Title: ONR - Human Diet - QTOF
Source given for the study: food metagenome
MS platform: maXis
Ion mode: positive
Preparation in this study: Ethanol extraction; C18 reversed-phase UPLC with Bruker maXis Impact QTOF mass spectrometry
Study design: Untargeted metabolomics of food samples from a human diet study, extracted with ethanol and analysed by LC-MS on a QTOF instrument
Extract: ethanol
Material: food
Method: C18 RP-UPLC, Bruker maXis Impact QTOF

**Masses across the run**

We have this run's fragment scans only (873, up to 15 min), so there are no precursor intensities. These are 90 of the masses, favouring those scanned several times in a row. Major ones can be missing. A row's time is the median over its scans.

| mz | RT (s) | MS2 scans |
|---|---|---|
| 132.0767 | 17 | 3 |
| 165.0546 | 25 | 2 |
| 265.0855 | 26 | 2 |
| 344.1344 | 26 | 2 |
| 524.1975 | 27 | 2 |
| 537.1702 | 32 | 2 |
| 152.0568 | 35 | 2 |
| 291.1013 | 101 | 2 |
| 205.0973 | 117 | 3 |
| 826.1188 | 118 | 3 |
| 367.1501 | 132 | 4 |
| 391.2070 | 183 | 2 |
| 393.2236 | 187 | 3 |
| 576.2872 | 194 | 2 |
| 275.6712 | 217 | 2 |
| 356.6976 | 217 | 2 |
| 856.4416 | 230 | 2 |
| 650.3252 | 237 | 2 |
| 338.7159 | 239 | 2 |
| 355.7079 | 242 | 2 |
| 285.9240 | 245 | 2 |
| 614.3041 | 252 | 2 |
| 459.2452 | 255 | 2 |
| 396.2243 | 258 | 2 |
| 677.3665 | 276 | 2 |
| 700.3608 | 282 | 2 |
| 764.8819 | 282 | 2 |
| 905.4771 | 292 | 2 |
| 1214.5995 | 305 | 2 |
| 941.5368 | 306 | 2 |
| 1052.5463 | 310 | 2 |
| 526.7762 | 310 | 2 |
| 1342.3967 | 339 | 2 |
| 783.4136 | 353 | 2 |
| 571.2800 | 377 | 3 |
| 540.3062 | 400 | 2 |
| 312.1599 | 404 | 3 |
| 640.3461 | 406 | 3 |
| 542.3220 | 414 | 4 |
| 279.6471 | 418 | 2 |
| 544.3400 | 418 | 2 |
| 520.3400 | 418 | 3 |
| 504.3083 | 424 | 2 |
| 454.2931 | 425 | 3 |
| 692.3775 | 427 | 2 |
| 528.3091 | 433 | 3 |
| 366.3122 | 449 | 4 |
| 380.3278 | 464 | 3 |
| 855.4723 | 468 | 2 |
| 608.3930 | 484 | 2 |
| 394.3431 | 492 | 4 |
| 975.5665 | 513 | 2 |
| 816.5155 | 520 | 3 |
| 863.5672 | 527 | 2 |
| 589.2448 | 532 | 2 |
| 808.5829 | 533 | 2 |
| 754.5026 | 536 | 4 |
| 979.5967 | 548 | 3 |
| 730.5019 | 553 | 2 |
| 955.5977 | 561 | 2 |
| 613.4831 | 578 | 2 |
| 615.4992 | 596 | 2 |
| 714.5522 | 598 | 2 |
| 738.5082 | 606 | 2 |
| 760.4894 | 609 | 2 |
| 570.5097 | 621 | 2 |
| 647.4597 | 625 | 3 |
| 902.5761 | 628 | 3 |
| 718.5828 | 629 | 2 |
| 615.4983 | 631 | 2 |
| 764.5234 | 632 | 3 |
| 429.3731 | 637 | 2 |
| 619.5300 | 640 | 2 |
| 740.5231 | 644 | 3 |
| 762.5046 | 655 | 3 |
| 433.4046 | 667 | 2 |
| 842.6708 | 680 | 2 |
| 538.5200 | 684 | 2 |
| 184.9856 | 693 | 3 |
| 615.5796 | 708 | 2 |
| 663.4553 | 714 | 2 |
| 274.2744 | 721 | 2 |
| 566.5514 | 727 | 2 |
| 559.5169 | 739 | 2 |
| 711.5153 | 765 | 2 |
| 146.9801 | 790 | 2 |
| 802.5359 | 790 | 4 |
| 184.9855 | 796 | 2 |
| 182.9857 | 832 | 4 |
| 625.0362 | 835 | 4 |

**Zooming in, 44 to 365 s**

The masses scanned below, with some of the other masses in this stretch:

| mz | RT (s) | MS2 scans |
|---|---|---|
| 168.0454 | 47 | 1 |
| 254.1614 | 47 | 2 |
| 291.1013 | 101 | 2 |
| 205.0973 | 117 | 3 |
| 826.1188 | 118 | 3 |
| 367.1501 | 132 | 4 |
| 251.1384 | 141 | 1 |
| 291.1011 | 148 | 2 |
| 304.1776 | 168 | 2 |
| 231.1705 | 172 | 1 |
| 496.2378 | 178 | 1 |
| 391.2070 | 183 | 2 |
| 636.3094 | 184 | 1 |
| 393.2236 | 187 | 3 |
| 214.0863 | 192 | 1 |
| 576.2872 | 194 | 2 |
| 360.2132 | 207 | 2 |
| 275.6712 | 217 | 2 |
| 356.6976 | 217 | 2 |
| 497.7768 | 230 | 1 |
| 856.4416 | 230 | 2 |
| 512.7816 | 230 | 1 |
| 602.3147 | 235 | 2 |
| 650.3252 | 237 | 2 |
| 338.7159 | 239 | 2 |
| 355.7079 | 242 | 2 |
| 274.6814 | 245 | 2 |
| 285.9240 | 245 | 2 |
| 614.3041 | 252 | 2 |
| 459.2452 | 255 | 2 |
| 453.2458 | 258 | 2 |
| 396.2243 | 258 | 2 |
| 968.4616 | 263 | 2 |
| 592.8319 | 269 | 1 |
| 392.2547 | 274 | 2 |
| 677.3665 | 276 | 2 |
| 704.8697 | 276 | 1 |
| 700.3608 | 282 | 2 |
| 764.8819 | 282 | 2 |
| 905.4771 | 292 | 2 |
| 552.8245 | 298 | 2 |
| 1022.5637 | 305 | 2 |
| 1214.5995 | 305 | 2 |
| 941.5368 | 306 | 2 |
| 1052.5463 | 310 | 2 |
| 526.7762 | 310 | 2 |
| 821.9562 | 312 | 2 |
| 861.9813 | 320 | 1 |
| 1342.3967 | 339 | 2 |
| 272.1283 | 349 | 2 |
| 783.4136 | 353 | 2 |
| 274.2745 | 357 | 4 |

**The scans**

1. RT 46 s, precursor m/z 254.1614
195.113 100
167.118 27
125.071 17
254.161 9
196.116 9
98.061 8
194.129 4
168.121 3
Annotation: Tentatively Verpacamide A, NC(N)=NCCCC1NC(=O)C2CCCN2C1=O or a related isomer (C11H19N5O2, [M+H]+). (p = 0.68). Likely class: Carboxylic acids and derivatives.
Peaks:
- 125.071 C6H9N2O+
- 167.118 C9H15N2O+
- 195.113 C10H15N2O2+
- 254.161 C11H20N5O2+ precursor

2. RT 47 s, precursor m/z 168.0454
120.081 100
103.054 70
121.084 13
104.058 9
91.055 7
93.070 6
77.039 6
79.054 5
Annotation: By mass alone: 103.054 C8H7+, 93.070 C7H9+, 91.055 C7H7+. No confident formula. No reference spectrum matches.

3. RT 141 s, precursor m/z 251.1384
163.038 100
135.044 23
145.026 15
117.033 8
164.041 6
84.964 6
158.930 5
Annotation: [M+H]+ of C13H18N2O3, probably Caffeoyl putrescin, NCCCCNC(=O)C=Cc1ccc(O)c(O)c1. (p = 0.87). Likely class: Cinnamic acids and derivatives.
Possible structures for C13H18N2O3 [M+H]+ (probability):
- Caffeoyl putrescin, NCCCCNC(=O)C=Cc1ccc(O)c(O)c1: 0.87
- not listed: 0.13
Peaks:
- 135.044 C8H7O2+
- 163.038 C9H7O3+ caffeoyl acylium

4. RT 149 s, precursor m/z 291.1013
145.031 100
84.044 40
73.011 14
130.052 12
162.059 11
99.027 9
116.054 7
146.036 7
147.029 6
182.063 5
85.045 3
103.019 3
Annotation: Tentatively CC=CSCC(NC(=O)CCC(N)C(=O)O)C(=O)O (C11H18N2O5S, [M+H]+). (p = 0.64). Likely class: Carboxylic acids and derivatives.
Possible structures for C11H18N2O5S [M+H]+ (probability):
- CC=CSCC(NC(=O)CCC(N)C(=O)O)C(=O)O: 0.64
- not listed: 0.36
Peaks:
- 73.011 C3H5S+
- 84.044 C4H6NO+
- 99.027 C5H7S+
- 130.052 C8H6N2+•
- 145.031 C6H9O2S+
- 147.029 C5H7O5+
- 162.059 C6H12NO2S+
- 182.063 C9H12NOS+

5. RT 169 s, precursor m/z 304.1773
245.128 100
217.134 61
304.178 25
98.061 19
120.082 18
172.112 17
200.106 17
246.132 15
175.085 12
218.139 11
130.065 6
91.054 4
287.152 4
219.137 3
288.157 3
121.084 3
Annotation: Tentatively N=C(N)NCCCC1NC(=O)C(Cc2ccccc2)NC1=O or a related isomer (C15H21N5O2, [M+H]+). (p = 0.52).
Possible structures for C15H21N5O2 [M+H]+ (probability):
- N=C(N)NCCCC1NC(=O)C(Cc2ccccc2)NC1=O: 0.43
- not listed: 0.57
Peaks:
- 91.054 C7H7+
- 98.061 C5H8NO+
- 120.082 C8H10N+
- 130.065 C9H8N+
- 172.112 C12H14N+
- 175.085 C8H9N5+•
- 200.106 C13H14NO+
- 217.134 C13H17N2O+
- 245.128 C14H17N2O2+
- 304.178 C15H22N5O2+ precursor

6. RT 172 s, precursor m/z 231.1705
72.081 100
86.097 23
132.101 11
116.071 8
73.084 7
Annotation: Ion formula probably C11H23N2O3+. The call may need more than this one scan. (p = 0.75).
Peaks:
- 72.081 C4H10N+
- 116.071 C5H10NO2+
- 132.101 C6H14NO2+

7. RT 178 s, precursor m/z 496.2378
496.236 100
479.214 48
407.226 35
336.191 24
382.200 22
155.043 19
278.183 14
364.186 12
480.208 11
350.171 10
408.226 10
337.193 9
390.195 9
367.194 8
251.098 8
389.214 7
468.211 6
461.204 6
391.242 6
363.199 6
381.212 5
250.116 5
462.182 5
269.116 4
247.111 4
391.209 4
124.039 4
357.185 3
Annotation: Likely formula C20H35N5O8 ([M+Na]+, ion C20H35N5NaO8+). (p = 0.96).
Peaks:
- 124.039 C6H6NO2+
- 155.043 C4H8N2NaO3+
- 250.116 C10H17N3NaO3+
- 251.098 C7H15N4O6+
- 278.183 C10H24N5O4+
- 350.171 C17H24N3O5+
- 363.199 C15H32NaO8+
- 390.195 C13H29N5NaO7+
- 391.209 C17H31N2O8+
- 407.226 C18H32N4NaO5+
- 480.208 C19H31N5NaO8+
- 496.236 C20H35N5NaO8+ precursor

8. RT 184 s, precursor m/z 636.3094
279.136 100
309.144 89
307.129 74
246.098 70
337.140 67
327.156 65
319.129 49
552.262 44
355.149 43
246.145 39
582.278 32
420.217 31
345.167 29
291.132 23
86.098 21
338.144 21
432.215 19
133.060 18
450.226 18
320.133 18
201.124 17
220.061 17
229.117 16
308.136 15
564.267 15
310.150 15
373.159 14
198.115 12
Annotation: Mass differences fit 3 H2O to 582.278. No confident formula. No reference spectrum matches.

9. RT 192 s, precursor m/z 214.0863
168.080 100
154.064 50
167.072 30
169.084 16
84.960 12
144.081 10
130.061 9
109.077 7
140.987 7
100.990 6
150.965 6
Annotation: Ion formula probably C13H12NO2+. Another ion of the same compound would help confirm this.

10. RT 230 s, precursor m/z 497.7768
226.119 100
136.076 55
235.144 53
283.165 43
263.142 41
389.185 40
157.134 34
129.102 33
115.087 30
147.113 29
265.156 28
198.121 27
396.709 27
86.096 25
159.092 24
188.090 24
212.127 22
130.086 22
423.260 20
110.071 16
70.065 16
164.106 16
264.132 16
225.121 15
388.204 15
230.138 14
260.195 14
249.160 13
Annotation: By mass alone: 159.092 C10H11N2+, 136.076 C8H10NO+, 130.086 C6H12NO2+, 115.087 C5H11N2O+, 110.071 C5H8N3+, 86.096 C5H12N+, 70.065 C4H8N+. Possible markers: 159.092 (tryptophan immonium), 136.076 (tyrosine immonium), 110.071 (histidine immonium). No confident formula. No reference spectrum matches.

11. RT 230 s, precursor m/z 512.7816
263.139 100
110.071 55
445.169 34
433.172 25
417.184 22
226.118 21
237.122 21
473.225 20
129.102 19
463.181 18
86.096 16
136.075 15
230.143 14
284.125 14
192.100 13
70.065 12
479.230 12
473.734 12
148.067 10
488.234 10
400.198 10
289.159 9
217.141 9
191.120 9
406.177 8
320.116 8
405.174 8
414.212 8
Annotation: By mass alone: 136.075 C8H10NO+, 86.096 C5H12N+, 70.065 C4H8N+. Possible markers: 136.075 (tyrosine immonium), 86.096 (leucine or isoleucine immonium). No confident formula. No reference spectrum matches.

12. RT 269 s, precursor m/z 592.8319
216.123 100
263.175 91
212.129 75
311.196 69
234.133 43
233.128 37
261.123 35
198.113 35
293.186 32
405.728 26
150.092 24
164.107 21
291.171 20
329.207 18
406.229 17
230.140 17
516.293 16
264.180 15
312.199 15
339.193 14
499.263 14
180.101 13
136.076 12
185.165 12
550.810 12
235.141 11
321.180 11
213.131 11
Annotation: By mass alone: 164.107 C10H14NO+, 150.092 C9H12NO+, 136.076 C8H10NO+. No confident formula. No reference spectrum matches.

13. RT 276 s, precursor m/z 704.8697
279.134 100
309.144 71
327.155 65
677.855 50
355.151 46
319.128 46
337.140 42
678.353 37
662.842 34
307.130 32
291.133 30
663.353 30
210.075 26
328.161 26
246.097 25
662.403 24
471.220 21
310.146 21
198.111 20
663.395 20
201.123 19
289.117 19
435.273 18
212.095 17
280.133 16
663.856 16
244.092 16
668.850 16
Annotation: No confident formula. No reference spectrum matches.

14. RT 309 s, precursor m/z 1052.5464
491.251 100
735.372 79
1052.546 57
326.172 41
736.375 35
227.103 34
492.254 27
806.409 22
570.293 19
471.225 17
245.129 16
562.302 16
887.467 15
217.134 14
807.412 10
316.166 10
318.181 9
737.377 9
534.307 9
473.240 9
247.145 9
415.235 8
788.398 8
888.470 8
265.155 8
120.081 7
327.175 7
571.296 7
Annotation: Tentatively CC(NC(=O)C(NC(=O)C(N)Cc1ccccc1)C(C)C)C(=O)N1CCCC1C(=O)NC(Cc1ccccc1)C(=O)N1CCCC1C(=O)NC(CCC(=O)O)C(=O)NC(C(=O)NC(Cc1ccccc1)C(=O)O)C(C)C or a related isomer (C55H73N9O12, [M+H]+). (p = 0.67). Likely class: Carboxylic acids and derivatives.
Peaks:
- 120.081 C8H10N+
- 217.134 C13H17N2O+
- 227.103 C10H15N2O4+
- 245.129 C14H17N2O2+
- 247.145 C14H19N2O2+
- 265.155 C14H21N2O3+
- 316.166 C17H22N3O3+
- 318.181 C17H24N3O3+
- 735.372 C38H51N6O9+
- 788.398 C41H54N7O9+
- 1052.546 C55H74N9O12+ precursor

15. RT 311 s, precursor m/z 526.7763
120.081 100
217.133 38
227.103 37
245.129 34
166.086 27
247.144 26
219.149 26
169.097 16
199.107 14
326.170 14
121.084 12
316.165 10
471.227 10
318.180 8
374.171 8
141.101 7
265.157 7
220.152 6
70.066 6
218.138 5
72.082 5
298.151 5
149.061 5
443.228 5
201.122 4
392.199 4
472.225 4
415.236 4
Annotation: By mass alone: 169.097 C8H13N2O2+, 120.081 C8H10N+, 70.066 C4H8N+. Possible markers: 120.081 (phenylalanine immonium). No confident formula. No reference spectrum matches.

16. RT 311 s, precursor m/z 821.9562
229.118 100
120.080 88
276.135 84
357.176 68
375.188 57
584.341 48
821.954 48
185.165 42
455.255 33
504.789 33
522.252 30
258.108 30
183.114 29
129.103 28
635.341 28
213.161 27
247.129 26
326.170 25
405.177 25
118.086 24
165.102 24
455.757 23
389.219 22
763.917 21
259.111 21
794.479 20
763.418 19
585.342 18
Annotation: By mass alone: 165.102 C9H13N2O+, 120.080 C8H10N+, 118.086 C5H12NO2+. Possible markers: 120.080 (phenylalanine immonium). No confident formula. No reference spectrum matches.

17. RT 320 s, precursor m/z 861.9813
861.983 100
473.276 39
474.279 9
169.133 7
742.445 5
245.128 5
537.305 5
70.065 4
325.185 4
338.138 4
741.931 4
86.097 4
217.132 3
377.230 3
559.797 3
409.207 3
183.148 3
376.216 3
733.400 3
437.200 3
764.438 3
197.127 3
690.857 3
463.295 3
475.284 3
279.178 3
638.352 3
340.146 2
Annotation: By mass alone: 86.097 C5H12N+, 70.065 C4H8N+. No confident formula. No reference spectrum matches.

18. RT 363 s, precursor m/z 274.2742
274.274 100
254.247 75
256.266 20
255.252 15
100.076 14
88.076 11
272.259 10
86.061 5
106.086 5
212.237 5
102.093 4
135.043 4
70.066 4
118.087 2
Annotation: The ion is C16H36NO2+.

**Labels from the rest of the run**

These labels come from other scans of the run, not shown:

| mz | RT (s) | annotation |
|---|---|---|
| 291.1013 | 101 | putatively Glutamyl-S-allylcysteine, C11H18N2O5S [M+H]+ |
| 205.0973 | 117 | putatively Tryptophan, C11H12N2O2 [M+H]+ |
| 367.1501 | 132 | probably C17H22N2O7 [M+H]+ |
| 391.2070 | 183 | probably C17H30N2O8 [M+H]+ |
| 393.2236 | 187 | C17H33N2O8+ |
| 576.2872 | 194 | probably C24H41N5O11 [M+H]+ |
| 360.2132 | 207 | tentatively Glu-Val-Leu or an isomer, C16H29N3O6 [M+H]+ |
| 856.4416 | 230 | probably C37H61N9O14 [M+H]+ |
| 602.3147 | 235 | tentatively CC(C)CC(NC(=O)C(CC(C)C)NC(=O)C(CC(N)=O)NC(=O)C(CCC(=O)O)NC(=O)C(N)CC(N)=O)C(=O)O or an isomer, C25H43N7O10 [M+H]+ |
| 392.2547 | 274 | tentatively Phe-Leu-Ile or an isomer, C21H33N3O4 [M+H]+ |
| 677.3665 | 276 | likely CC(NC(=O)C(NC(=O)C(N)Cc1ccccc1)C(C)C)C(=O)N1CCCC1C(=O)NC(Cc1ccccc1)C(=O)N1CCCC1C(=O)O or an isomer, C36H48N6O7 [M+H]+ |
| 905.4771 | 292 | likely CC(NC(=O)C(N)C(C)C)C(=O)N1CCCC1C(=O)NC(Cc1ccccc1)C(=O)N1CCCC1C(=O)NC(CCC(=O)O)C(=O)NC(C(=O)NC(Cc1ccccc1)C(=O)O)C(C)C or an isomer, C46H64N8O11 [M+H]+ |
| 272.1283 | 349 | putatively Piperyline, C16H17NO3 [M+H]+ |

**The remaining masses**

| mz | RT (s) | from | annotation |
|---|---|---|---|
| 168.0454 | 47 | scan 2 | not assigned |
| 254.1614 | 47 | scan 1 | tentatively Verpacamide A or an isomer, C11H19N5O2 [M+H]+ |
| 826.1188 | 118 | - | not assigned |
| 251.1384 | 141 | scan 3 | likely Caffeoyl putrescin, C13H18N2O3 [M+H]+ |
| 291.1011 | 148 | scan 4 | tentatively CC=CSCC(NC(=O)CCC(N)C(=O)O)C(=O)O, C11H18N2O5S [M+H]+ |
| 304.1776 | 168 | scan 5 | tentatively N=C(N)NCCCC1NC(=O)C(Cc2ccccc2)NC1=O or an isomer, C15H21N5O2 [M+H]+ |
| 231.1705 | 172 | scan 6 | tentatively C11H23N2O3+ |
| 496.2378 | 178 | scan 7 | probably C20H35N5O8 [M+Na]+ |
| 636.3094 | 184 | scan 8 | not assigned |
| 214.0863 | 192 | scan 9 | tentatively C13H12NO2+ |
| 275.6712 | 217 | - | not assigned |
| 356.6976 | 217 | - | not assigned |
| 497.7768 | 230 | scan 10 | not assigned |
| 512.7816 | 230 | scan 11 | not assigned |
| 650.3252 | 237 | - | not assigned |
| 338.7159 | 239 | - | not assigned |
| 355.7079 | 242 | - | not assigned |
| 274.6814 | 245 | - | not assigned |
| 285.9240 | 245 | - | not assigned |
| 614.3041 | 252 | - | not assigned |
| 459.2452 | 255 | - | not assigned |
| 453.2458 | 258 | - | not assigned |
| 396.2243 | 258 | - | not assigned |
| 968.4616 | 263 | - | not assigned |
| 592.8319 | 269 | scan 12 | not assigned |
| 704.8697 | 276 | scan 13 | not assigned |
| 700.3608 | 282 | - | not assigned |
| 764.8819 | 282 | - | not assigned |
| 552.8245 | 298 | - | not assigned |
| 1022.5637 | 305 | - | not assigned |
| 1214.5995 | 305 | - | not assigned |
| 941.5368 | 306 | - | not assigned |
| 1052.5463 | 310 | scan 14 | tentatively CC(NC(=O)C(NC(=O)C(N)Cc1ccccc1)C(C)C)C(=O)N1CCCC1C(=O)NC(Cc1ccccc1)C(=O)N1CCCC1C(=O)NC(CCC(=O)O)C(=O)NC(C(=O)NC(Cc1ccccc1)C(=O)O)C(C)C or an isomer, C55H73N9O12 [M+H]+ |
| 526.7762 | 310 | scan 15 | not assigned |
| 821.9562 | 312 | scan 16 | not assigned |
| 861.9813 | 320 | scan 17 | not assigned |
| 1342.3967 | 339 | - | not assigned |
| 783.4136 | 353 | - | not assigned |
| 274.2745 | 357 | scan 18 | probably C16H36NO2+ |